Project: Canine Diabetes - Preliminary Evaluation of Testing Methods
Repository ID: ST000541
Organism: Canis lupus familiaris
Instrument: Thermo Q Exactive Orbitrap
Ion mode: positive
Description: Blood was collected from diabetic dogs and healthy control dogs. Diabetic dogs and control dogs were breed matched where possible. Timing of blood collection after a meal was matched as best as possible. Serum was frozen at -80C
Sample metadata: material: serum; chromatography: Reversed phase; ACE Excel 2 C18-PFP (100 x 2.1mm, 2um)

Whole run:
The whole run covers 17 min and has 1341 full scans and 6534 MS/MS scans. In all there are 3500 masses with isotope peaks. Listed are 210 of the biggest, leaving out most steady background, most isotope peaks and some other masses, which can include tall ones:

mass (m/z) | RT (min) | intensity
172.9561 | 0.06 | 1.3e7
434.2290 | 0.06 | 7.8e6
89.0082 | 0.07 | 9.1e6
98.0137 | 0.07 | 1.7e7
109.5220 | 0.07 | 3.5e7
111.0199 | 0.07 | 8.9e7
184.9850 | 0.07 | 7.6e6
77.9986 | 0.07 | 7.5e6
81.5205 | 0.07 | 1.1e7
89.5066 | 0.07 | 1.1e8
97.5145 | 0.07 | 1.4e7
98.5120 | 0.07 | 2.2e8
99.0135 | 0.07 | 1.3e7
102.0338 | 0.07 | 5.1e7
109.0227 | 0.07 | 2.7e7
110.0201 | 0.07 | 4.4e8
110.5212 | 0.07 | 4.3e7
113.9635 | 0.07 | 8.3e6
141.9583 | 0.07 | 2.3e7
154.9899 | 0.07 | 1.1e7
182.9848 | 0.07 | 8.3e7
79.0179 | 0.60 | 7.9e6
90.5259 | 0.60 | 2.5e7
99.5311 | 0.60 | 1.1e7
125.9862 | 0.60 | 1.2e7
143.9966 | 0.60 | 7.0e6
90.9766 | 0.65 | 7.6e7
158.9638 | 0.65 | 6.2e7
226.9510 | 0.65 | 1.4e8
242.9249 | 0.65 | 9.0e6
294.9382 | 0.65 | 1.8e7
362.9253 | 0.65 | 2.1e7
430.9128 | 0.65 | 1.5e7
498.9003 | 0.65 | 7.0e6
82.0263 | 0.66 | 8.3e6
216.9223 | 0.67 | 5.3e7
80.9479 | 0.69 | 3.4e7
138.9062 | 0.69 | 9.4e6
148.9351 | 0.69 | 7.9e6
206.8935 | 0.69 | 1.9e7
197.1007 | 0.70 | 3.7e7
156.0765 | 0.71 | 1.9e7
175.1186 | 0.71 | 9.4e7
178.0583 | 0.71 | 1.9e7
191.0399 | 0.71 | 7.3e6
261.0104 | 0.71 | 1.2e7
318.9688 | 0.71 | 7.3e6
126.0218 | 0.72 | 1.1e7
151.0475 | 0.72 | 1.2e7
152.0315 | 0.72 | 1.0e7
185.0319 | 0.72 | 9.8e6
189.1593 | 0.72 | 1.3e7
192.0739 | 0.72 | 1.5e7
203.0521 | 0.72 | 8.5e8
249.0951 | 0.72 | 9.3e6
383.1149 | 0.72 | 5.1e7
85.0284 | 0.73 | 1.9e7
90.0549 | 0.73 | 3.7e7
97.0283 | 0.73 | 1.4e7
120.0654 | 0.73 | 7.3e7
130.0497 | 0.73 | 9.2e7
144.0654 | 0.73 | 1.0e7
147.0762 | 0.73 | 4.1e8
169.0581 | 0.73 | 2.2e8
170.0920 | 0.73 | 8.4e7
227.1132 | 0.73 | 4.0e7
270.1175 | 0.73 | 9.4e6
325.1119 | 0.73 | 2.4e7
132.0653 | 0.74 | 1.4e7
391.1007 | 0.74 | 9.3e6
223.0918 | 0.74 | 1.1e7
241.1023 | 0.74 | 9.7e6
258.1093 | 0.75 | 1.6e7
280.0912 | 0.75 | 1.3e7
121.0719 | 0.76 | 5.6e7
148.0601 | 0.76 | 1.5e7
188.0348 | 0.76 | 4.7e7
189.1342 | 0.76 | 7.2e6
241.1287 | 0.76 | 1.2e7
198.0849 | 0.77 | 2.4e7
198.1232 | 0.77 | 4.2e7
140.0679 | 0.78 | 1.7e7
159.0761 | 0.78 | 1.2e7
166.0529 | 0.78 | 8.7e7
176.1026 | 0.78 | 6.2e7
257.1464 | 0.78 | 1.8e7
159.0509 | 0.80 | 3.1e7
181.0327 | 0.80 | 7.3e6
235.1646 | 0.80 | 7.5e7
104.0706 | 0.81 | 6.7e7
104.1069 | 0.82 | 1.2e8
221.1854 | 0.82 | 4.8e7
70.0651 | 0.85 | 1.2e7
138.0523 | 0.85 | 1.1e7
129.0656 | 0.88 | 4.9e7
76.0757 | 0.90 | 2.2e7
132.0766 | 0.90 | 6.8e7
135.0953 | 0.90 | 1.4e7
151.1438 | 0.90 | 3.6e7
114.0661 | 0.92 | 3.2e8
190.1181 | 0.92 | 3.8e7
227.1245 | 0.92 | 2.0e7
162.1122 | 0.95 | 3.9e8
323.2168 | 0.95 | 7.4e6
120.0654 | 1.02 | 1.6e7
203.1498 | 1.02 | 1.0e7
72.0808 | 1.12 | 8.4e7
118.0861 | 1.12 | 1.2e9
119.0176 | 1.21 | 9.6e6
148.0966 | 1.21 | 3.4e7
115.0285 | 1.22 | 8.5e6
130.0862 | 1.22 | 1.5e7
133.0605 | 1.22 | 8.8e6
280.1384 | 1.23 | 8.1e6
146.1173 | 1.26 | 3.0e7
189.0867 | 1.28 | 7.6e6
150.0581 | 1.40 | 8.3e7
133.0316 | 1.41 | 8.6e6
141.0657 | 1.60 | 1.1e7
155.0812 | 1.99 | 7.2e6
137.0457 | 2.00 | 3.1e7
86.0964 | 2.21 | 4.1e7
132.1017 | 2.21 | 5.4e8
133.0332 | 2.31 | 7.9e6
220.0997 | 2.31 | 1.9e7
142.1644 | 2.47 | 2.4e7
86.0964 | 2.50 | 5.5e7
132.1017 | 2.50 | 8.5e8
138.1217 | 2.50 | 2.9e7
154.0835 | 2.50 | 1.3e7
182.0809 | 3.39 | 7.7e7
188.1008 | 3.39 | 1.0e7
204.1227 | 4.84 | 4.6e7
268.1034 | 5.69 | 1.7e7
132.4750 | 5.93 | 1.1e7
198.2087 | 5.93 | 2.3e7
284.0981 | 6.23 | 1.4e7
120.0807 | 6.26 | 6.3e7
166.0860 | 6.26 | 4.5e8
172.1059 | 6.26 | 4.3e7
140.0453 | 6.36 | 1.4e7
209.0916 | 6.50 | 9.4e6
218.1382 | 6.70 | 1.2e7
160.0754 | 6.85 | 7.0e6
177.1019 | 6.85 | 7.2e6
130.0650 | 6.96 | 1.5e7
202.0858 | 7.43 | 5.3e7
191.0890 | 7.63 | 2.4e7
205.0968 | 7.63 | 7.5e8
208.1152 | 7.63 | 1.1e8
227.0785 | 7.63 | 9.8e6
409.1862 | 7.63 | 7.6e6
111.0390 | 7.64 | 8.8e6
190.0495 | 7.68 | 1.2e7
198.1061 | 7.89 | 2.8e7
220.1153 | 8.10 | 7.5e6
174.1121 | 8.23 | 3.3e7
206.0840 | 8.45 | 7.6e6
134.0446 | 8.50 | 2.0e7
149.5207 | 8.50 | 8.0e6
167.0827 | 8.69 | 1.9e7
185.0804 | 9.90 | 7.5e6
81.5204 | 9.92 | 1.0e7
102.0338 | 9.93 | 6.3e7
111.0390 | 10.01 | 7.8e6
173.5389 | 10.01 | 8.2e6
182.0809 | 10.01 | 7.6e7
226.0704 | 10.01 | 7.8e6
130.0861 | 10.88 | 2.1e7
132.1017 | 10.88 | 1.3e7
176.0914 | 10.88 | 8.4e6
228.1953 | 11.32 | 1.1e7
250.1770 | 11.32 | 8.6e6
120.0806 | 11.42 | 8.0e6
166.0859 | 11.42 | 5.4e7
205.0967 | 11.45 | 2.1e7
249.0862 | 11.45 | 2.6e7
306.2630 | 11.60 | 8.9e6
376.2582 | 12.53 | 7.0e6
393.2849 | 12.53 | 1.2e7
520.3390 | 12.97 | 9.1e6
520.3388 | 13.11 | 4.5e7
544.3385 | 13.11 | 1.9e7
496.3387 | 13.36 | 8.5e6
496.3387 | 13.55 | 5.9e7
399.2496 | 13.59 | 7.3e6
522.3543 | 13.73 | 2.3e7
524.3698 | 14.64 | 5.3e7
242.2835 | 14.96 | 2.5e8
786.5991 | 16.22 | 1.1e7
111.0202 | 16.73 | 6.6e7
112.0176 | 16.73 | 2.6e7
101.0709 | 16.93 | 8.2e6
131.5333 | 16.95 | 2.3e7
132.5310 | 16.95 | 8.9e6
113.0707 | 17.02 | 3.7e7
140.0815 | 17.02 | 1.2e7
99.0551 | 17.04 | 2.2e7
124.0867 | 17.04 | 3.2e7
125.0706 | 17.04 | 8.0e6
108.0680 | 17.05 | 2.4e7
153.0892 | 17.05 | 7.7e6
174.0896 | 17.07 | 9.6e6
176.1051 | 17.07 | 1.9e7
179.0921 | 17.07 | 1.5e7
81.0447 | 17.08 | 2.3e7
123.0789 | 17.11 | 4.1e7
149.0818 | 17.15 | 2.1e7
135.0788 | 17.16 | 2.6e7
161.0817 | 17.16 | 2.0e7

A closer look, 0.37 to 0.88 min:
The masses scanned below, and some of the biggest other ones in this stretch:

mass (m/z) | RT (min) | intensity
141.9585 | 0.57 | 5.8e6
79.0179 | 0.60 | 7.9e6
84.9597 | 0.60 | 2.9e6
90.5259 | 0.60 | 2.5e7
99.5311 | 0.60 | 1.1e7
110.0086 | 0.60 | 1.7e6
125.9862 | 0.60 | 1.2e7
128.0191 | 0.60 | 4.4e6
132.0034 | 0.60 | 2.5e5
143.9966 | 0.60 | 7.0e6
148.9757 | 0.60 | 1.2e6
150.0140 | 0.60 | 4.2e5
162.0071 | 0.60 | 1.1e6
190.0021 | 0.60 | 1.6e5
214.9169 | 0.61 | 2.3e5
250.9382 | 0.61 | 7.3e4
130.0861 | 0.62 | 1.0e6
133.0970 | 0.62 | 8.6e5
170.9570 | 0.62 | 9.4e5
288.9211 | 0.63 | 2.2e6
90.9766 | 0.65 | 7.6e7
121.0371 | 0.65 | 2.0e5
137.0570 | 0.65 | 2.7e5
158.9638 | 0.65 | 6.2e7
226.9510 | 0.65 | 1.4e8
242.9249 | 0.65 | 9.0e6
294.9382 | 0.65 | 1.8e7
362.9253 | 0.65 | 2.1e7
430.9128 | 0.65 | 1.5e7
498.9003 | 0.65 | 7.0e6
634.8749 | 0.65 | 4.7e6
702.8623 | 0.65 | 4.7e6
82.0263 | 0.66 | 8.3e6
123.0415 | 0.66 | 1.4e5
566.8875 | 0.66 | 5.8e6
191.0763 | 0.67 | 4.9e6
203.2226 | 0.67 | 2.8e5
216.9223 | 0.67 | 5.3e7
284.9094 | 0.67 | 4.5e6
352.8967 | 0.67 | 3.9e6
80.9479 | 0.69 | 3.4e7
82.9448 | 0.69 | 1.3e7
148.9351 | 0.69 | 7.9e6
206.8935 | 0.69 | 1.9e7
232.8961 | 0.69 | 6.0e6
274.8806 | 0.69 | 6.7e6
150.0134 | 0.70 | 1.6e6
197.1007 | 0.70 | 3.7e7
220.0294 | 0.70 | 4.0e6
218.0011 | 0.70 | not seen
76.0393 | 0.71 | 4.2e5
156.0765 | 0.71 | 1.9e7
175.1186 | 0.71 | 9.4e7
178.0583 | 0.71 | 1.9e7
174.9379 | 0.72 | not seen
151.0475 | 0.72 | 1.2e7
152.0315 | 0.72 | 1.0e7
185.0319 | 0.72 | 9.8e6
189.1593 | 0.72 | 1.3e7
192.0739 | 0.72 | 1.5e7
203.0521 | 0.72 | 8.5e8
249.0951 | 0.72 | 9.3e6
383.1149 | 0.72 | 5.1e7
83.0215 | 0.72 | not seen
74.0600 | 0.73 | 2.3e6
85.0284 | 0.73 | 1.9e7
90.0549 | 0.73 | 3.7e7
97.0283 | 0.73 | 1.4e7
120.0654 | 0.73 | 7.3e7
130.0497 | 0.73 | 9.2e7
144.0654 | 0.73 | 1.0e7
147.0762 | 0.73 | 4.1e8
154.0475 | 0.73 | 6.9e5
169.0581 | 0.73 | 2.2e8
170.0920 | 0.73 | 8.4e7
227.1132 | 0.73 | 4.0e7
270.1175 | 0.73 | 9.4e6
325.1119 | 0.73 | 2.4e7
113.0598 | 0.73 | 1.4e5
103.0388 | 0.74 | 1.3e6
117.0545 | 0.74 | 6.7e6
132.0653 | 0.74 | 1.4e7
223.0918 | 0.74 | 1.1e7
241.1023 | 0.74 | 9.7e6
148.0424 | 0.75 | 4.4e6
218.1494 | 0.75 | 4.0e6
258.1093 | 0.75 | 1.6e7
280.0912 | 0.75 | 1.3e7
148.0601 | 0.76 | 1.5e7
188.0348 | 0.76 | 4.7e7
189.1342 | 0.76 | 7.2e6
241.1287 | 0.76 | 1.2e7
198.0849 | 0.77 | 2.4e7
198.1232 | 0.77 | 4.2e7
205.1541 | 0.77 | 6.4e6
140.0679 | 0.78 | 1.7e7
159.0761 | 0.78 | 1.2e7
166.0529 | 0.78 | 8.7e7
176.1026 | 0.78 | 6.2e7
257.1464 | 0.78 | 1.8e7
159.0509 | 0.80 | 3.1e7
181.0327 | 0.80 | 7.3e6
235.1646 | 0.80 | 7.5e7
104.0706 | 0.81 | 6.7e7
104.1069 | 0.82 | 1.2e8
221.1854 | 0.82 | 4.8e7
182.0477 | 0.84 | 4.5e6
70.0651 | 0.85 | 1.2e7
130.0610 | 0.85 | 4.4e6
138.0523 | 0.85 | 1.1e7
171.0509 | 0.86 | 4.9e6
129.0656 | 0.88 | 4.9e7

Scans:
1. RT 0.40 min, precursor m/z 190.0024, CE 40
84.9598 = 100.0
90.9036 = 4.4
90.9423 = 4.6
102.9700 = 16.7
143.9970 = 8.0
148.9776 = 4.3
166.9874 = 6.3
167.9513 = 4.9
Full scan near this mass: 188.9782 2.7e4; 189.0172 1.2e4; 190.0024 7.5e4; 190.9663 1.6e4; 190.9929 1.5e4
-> Likely inorganic or metal-containing ion.

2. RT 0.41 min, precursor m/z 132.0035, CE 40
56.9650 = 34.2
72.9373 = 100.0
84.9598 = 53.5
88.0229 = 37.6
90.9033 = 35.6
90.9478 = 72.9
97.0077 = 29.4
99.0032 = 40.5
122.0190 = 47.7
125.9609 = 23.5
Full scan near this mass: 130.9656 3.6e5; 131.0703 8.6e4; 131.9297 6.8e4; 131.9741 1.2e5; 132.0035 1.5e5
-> Likely inorganic or metal-containing ion. The spectrum may be mixed.

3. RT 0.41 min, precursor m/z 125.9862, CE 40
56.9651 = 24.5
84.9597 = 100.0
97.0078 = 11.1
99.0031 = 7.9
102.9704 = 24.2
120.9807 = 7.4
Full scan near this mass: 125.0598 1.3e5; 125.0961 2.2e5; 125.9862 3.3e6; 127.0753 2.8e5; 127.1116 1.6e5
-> Likely inorganic or metal-containing ion.

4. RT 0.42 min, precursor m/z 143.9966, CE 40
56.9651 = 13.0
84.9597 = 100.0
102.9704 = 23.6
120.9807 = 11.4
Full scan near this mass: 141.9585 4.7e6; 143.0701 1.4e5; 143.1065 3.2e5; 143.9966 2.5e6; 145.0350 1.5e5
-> Likely calcium adduct ion: CaC4H5N2Na+.

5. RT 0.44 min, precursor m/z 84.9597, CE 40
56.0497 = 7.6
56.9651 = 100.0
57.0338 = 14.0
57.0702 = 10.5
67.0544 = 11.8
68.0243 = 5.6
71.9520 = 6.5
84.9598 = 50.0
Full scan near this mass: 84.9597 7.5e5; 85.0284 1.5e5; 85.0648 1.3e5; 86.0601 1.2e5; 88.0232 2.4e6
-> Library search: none. No formula scored well. Neutral losses: CO to 56.9651.

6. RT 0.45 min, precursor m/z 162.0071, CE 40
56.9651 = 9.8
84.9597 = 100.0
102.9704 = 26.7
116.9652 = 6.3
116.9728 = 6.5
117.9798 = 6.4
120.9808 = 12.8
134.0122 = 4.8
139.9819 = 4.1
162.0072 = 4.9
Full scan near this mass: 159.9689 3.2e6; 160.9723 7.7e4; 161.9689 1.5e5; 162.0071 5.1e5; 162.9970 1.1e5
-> Likely metal adduct ion.

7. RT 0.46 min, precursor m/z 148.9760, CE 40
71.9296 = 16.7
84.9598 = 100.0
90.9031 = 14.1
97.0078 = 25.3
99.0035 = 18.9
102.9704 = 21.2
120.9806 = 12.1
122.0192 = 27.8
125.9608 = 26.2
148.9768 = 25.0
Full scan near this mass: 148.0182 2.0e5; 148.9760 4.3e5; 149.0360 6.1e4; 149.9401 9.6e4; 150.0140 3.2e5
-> Likely inorganic or metal-containing ion.

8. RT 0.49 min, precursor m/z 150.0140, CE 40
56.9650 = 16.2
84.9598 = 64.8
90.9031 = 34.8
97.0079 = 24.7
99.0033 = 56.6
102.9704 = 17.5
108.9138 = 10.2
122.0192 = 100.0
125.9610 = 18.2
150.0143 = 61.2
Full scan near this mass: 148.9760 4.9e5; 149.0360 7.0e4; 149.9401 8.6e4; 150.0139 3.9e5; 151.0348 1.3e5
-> Likely inorganic or metal-containing ion.

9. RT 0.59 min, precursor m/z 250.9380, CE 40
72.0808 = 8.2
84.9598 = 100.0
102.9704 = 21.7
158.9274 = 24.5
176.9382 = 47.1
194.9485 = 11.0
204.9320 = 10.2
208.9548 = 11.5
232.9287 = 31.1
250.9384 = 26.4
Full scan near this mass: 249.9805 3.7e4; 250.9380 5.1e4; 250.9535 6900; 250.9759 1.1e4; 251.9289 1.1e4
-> Likely inorganic or metal-containing ion.

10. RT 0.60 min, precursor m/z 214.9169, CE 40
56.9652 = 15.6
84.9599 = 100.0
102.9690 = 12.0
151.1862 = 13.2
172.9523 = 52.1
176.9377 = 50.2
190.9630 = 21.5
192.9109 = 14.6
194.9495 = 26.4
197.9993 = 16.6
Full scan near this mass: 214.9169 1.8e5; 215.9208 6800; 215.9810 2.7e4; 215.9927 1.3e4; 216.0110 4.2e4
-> Likely inorganic or metal-containing ion.

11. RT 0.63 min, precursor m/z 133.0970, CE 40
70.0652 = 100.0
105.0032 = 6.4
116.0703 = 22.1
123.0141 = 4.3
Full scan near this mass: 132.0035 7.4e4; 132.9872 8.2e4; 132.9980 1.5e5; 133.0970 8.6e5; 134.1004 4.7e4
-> Likely Ornithine, NCCCC(N)C(=O)O (C5H12N2O2, [M+H]+). Likely class: Carboxylic acids and derivatives.
Assigned peaks:
70.0652: C4H8N+ loss of CH5NO2
116.0703: C5H10NO2+ loss of NH3
Possible structures for C5H12N2O2 [M+H]+ (probability):
82% Ornithine, NCCCC(N)C(=O)O
18% something else

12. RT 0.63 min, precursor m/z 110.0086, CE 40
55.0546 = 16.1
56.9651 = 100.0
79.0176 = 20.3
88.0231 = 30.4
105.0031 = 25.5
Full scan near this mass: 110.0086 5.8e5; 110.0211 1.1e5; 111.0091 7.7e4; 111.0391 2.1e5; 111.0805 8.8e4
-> Likely magnesium adduct ion: MgC3H4NO2+. This scan alone may not settle the call.

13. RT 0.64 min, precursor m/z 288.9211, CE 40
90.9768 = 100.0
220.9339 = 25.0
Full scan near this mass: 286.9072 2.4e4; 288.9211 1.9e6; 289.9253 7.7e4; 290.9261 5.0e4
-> Likely inorganic or metal-containing ion. This scan alone may not settle the call.

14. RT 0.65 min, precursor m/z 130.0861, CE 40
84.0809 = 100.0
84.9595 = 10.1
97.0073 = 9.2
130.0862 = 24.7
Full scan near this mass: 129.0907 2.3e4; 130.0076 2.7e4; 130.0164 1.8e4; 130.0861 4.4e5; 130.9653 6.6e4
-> C6H12NO2+; most likely C6H11NO2 as [M+H]+. No structure assigned. Likely class: Carboxylic acids and derivatives.
Assigned peaks:
84.0809: C5H10N+ loss of CH2O2
130.0862: C6H12NO2+ (precursor)
Possible structures for C6H11NO2 [M+H]+ (probability):
37% Pipecolic acid, O=C(O)C1CCCCN1
63% something else

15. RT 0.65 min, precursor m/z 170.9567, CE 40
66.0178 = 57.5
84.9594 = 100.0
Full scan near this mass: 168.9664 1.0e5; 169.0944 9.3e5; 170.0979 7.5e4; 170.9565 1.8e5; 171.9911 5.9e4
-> Likely inorganic or metal-containing ion. This scan alone may not settle the call.

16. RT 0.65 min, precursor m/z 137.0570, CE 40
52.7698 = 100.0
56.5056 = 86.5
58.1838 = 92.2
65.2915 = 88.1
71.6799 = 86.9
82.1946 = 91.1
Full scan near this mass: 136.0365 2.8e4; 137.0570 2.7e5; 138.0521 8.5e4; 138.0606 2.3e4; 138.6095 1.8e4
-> The ion is C6H10NaO2+. This ion alone may not settle the call. Some main peaks are unassigned, so the spectrum may be mixed.

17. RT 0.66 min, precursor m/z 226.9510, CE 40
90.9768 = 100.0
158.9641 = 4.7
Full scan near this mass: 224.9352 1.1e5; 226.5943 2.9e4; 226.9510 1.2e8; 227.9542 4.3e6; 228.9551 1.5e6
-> Likely salt cluster ion.

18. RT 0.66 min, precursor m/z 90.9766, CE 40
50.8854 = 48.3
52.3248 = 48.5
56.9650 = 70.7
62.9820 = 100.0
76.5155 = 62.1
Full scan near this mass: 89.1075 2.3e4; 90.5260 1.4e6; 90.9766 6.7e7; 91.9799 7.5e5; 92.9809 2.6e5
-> Likely salt cluster ion. This scan alone may not settle the call.

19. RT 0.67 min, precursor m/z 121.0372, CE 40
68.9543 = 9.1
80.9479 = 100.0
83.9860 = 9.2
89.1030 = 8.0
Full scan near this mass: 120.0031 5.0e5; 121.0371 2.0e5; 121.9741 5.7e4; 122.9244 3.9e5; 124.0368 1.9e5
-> Best ion formula, uncertain: C4H6N2NaO+. This ion alone may not settle the call. Some main peaks are unassigned, so the spectrum may be mixed.

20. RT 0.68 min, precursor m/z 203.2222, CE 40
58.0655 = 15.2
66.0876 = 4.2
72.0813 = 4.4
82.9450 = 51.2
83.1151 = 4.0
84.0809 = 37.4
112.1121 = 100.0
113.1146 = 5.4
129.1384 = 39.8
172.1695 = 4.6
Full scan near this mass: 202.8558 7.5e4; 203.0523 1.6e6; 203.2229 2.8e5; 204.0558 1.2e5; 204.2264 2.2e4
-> The ion is C10H27N4+. This scan alone may not settle the call. The spectrum may be mixed.

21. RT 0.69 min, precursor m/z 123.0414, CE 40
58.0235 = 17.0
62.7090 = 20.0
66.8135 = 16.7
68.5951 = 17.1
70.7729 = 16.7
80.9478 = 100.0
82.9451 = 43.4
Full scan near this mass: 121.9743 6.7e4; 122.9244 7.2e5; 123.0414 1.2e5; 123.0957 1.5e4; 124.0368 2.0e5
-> Best ion formula, uncertain: C5H8NaO2+. This ion alone may not settle the call. Some main peaks are unassigned, so the spectrum may be mixed. The spectrum may be mixed.

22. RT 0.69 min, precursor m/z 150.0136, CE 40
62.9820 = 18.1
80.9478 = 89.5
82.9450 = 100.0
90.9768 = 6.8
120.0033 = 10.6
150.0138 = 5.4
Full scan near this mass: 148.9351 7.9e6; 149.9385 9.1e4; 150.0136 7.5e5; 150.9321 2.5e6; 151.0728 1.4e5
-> Likely inorganic or metal-containing ion.

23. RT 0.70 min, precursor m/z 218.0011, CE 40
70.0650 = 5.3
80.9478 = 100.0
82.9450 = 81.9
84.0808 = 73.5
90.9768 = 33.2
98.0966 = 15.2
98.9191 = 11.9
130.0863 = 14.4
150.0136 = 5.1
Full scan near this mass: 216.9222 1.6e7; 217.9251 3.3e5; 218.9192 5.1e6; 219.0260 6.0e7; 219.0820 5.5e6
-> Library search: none. No formula scored well.

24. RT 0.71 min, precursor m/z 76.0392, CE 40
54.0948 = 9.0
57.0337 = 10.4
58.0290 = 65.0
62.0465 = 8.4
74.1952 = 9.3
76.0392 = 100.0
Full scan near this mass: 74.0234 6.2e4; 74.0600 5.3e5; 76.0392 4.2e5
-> C2H6NO2+; most likely C2H5NO2 as [M+H]+. No structure assigned.
Assigned peaks:
58.0290: C2H4NO+ loss of H2O
76.0392: C2H6NO2+ (precursor)
Possible structures for C2H5NO2 [M+H]+ (probability):
34% Glycine, NCC(=O)O
14% 2-hydroxyacetamide, NC(=O)CO
10% Methyl carbamate, COC(N)=O
42% something else

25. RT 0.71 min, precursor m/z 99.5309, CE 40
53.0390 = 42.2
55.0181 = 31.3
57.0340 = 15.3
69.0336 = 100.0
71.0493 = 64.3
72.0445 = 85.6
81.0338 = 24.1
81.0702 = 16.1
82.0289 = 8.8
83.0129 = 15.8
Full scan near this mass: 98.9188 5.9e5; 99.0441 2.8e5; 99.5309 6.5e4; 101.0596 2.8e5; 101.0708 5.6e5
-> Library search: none. No formula scored well. The spectrum may be mixed.

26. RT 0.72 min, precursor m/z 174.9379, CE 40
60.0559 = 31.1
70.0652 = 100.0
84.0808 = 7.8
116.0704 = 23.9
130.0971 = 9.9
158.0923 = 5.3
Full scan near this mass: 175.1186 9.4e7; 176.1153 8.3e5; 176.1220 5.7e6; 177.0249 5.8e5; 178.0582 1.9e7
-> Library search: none. No formula scored well.

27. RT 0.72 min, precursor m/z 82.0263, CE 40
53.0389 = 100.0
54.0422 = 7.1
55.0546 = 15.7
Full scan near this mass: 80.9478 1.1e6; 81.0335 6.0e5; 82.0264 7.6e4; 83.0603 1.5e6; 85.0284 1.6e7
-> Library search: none. No formula scored well.

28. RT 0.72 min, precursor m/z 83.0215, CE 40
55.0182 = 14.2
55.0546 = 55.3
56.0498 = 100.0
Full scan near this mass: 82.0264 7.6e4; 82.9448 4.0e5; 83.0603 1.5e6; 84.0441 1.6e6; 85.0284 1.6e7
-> Best ion formula, uncertain: CH4N2NaO+. Some main peaks are unassigned, so the spectrum may be mixed.

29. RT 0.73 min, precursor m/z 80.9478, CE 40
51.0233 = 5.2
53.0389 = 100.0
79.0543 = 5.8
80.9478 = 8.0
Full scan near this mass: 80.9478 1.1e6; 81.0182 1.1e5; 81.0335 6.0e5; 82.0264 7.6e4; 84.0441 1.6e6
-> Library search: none. No formula scored well.

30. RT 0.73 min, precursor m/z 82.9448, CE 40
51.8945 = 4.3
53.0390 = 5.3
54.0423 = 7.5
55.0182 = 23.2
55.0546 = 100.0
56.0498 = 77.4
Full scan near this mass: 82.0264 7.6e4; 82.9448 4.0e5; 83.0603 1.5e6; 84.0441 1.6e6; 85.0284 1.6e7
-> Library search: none. No formula scored well. The spectrum may be mixed.

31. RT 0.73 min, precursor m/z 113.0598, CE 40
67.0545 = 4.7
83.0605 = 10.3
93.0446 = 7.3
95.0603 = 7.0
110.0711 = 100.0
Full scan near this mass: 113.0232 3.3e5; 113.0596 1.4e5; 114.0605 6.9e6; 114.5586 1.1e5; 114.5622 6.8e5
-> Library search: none. No formula scored well. The spectrum may be mixed.

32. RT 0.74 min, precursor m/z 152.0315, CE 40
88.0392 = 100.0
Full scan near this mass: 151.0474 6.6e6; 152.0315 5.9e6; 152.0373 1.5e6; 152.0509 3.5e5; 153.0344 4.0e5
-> The ion is C5H7NNaO3+. This ion alone may not settle the call.
Assigned peaks:
88.0392: C3H6NO2+ loss of C2HNaO

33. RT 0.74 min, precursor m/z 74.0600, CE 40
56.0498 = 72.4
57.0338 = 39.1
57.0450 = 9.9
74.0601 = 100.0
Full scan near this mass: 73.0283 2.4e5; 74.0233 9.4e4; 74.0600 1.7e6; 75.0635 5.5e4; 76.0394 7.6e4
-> Tentatively Aminoacetone, CC(=O)CN (C3H7NO, [M+H]+).
Assigned peaks:
56.0498: C3H6N+ loss of H2O
57.0338: C3H5O+ loss of NH3
74.0601: C3H8NO+ (precursor)
Possible structures for C3H7NO [M+H]+ (probability):
51% Aminoacetone, CC(=O)CN
49% something else

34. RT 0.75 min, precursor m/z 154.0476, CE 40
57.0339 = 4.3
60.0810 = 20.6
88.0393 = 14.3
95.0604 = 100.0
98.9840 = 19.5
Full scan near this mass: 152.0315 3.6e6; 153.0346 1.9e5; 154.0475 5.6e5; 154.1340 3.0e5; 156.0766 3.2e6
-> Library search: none. No formula scored well.

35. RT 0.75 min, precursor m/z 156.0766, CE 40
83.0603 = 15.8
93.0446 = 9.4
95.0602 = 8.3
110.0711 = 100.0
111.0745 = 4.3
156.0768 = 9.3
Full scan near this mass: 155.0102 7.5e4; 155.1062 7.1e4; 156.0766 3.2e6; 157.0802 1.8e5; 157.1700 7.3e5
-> Level 2: histidine | C6H9N3O2 | [M+H]+ | NC(Cc1cnc[nH]1)C(=O)O. (Carboxylic acids and derivatives).
Assigned peaks:
83.0603: C4H7N2+ (piece *Cc1cnc[nH]1)
93.0446: C5H5N2+ loss of CH5NO2
95.0602: C5H7N2+ loss of CH3NO2
110.0711: C5H8N3+ histidine immonium
156.0768: C6H10N3O2+ (precursor)

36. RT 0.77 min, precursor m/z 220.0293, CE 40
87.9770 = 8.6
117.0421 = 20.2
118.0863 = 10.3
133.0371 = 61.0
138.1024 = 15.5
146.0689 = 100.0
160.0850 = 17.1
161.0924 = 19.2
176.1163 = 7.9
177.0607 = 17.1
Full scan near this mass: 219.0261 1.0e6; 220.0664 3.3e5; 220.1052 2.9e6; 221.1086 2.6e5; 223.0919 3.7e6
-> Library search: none. No formula scored well. The spectrum may be mixed.

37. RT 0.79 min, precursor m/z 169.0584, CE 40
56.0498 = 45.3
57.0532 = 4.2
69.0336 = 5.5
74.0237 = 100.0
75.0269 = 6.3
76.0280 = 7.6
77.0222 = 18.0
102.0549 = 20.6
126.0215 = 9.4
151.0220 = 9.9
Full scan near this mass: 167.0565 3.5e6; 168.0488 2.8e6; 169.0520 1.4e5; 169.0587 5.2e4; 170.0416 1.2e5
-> Likely Glutamine, NC(=O)CCC(N)C(=O)O (C5H10N2O3, [M+Na]+). Likely class: Carboxylic acids and derivatives. This ion alone may not settle the call. The spectrum may be mixed.
Assigned peaks:
56.0498: C3H6N+ loss of C2H4NNaO3
69.0336: C4H5O+ loss of CH5N2NaO2
74.0237: C2H4NO2+ loss of C3H6NNaO
102.0549: C4H8NO2+ (piece *CCC(N)C(=O)O)

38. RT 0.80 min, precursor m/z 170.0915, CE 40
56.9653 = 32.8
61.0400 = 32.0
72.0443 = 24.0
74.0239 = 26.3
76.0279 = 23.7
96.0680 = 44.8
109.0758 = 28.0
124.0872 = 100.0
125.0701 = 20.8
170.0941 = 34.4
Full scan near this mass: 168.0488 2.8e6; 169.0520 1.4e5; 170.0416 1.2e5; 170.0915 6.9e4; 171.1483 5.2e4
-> C7H12N3O2+; most likely C7H11N3O2 as [M+H]+. No structure assigned. Likely class: Carboxylic acids and derivatives. This scan alone may not settle the call. The spectrum may be mixed.
Assigned peaks:
72.0443: C3H6NO+ loss of C4H6N2O
74.0239: C2H4NO2+ loss of C5H8N2
109.0758: C6H9N2+ loss of CH3NO2
124.0872: C6H10N3+ loss of CH2O2
125.0701: C6H9N2O+ loss of CH3NO
170.0941: C7H12N3O2+ (precursor)
Possible structures (probability):
21% 1-Methyl-L-histidine, Cn1cnc(CC(N)C(=O)O)c1 as [M+H]+
10% 3-methylhistidine, C[n+]1c[nH]cc1CC(N)C(=O)O as [M+H]+
10% 2-amino-3-(2-methylpyrazol-3-yl)propanoic acid, Cn1nccc1CC(N)C(=O)O as [M+H]+
59% something else

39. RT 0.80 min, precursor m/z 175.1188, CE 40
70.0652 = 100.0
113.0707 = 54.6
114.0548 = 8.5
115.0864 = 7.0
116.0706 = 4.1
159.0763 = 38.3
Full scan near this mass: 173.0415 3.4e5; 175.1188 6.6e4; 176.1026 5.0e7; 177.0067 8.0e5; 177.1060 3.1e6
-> Likely Arginine, NC(N)=NCCCC(N)C(=O)O (C6H14N4O2, [M+H]+). Likely class: Carboxylic acids and derivatives.
Assigned peaks:
70.0652: C4H8N+ loss of C2H7N3O2
113.0707: C5H9N2O+ loss of CH6N2O
114.0548: C5H8NO2+ loss of CH7N3
115.0864: C5H11N2O+ loss of CH4N2O
116.0706: C5H10NO2+ (piece *CCCC(N)C(=O)O)
Possible structures for C6H14N4O2 [M+H]+ (probability):
86% Arginine, NC(N)=NCCCC(N)C(=O)O
14% something else

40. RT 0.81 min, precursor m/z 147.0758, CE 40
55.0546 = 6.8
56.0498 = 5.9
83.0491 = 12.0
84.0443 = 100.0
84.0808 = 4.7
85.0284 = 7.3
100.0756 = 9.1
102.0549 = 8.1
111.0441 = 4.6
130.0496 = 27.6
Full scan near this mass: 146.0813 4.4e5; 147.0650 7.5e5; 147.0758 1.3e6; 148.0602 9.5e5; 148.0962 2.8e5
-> Appears at about the same time as scan 37, and together they fit one molecule, C5H10N2O3, as [M+Na]+ there and [M+H]+ here. Tentative: Glutamine (C5H10N2O3, [M+H]+), N=C(O)CCC(N)C(=O)O, or a close isomer.
Assigned peaks:
56.0498: C3H6N+ loss of C2H5NO3
84.0443: C4H6NO+ loss of CH5NO2
85.0284: C4H5O2+ loss of CH6N2O
102.0549: C4H8NO2+ loss of CH3NO
130.0496: C5H8NO3+ loss of NH3

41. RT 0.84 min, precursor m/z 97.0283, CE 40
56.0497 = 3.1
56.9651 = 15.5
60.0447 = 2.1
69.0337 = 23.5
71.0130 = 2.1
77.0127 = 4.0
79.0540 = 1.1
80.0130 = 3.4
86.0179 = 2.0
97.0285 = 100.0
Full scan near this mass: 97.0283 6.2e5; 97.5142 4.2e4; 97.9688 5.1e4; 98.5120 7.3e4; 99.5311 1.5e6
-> The ion is C5H5O2+. May be an in-source fragment.

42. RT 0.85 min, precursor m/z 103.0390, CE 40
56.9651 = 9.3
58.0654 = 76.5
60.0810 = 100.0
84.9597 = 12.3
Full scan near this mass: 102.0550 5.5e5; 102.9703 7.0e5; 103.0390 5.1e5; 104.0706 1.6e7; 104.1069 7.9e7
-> Best ion formula, uncertain: C4H7O3+. This scan alone may not settle the call. Some main peaks are unassigned, so the spectrum may be mixed. The spectrum may be mixed.

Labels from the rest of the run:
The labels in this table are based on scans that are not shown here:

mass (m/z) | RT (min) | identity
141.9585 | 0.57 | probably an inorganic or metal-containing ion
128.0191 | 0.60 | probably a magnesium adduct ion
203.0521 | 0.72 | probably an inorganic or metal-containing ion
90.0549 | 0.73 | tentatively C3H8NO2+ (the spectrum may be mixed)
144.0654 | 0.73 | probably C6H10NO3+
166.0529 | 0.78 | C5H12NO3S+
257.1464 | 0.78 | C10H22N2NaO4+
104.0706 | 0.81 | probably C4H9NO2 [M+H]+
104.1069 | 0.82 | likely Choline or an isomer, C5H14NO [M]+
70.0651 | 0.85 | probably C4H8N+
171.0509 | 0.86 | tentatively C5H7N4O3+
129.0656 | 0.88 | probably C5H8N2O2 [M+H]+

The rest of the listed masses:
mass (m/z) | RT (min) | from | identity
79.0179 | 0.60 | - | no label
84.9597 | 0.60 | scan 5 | no label
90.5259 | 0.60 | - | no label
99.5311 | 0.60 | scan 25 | no label
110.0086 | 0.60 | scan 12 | probably a magnesium adduct ion
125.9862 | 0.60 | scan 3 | probably an inorganic or metal-containing ion
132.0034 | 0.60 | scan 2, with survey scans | probably an isotope peak of 130.0078
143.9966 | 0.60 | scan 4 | probably a calcium adduct ion
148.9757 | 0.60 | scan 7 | probably an inorganic or metal-containing ion
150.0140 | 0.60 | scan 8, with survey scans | probably an isotope peak of 148.0182
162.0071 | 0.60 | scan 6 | probably a metal adduct ion
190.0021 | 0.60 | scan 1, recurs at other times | probably an inorganic or metal-containing ion (perhaps background, or a peak's tail)
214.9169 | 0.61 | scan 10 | probably an inorganic or metal-containing ion
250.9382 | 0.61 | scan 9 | probably an inorganic or metal-containing ion
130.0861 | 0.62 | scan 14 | probably C6H11NO2 [M+H]+
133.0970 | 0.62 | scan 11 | likely Ornithine, C5H12N2O2 [M+H]+
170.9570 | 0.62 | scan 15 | probably an inorganic or metal-containing ion
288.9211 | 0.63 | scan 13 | probably an inorganic or metal-containing ion
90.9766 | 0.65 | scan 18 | probably a salt cluster ion
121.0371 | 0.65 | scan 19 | tentatively C4H6N2NaO+ (the spectrum may be mixed)
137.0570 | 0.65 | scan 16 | probably C6H10NaO2+ (the spectrum may be mixed)
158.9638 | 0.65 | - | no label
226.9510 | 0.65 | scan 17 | probably a salt cluster ion
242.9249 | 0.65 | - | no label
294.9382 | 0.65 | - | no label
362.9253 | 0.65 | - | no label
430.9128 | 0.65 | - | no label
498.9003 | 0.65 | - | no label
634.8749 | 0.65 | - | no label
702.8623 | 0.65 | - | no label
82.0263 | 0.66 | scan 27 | no label
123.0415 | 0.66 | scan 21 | tentatively C5H8NaO2+ (the spectrum may be mixed)
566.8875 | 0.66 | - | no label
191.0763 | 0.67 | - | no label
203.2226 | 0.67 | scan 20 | probably C10H27N4+ (the spectrum may be mixed)
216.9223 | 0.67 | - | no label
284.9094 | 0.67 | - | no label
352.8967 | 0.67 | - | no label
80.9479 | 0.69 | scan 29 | no label
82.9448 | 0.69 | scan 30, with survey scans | probably an isotope peak of 80.9479
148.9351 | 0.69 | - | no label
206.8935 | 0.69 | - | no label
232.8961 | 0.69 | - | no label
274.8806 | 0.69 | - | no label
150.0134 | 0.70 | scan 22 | probably an inorganic or metal-containing ion
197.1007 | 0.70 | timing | probably [M+Na]+ of the molecule that gives 175.1186 (likely Arginine)
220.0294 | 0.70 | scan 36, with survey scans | probably an isotope peak of 219.0260
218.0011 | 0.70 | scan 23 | no label
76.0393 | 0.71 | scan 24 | probably C2H5NO2 [M+H]+
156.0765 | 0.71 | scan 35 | putatively histidine, C6H9N3O2 [M+H]+
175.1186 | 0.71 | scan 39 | likely Arginine, C6H14N4O2 [M+H]+
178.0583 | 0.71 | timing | probably [M+Na]+ of the molecule that gives 156.0765 (putatively histidine)
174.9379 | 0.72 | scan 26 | no label
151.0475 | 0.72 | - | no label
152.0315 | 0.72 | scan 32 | probably C5H7NNaO3+
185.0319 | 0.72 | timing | probably [M+K]+ of the molecule that gives 169.0581 (likely Glutamine)
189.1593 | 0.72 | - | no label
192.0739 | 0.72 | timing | probably [M+Na]+ of the molecule that gives 170.0920 (C7H11N3O2)
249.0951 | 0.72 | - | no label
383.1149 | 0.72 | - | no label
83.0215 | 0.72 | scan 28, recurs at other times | tentatively CH4N2NaO+ (the spectrum may be mixed) (not in the survey scan, so doubtful) (perhaps background, or a peak's tail)
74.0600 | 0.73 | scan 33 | tentatively Aminoacetone, C3H7NO [M+H]+
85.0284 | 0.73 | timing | probably [M+H-H2O]+ of the molecule that gives 103.0388 (tentatively C4H6O3)
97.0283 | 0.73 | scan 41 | probably C5H5O2+
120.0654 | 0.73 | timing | probably [M+NH4]+ of the molecule that gives 103.0388 (tentatively C4H6O3)
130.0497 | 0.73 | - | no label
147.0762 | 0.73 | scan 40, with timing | probably [M+H]+ of the molecule that gives 169.0581 (likely Glutamine)
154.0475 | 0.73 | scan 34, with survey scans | probably an isotope peak of 151.0475
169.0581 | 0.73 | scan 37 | likely Glutamine, C5H10N2O3 [M+Na]+ (the spectrum may be mixed)
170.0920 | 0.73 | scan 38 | probably C7H11N3O2 [M+H]+ (the spectrum may be mixed)
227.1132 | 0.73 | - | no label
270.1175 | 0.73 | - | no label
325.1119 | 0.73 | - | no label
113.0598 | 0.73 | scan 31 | no label
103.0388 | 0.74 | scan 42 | tentatively C4H7O3+ (the spectrum may be mixed), which with 120.0654 and 85.0284 fits [M+H]+ of C4H6O3
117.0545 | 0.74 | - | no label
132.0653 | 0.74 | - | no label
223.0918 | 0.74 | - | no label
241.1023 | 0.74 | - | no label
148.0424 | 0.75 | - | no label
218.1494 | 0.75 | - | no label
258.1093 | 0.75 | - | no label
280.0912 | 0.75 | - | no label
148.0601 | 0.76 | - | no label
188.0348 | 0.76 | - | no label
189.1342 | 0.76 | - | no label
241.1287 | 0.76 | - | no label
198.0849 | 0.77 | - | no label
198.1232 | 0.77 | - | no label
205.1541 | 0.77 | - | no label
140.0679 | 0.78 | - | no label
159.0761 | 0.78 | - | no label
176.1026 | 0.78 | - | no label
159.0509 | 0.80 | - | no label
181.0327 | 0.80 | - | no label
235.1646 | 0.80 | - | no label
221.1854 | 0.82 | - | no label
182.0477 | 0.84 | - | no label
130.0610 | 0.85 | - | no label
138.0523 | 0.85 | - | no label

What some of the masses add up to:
- At 0.71 min, 2 masses probably come from one molecule, likely Arginine (C6H14N4O2): 175.1186 [M+H]+ and 197.1007 [M+Na]+.
- At 0.71 min, 2 masses probably come from one molecule, putatively histidine (C6H9N3O2): 156.0765 [M+H]+ and 178.0583 [M+Na]+.
- At 0.73 min, 3 masses probably come from one molecule, likely Glutamine (C5H10N2O3): 169.0581 [M+Na]+, 147.0762 [M+H]+ and 185.0319 [M+K]+.
- At 0.73 min, 2 masses probably come from one molecule, C7H11N3O2: 170.0920 [M+H]+ and 192.0739 [M+Na]+.
- At 0.74 min, 3 masses probably come from one molecule, C4H6O3: 103.0388 [M+H]+, 120.0654 [M+NH4]+ and 85.0284 [M+H-H2O]+.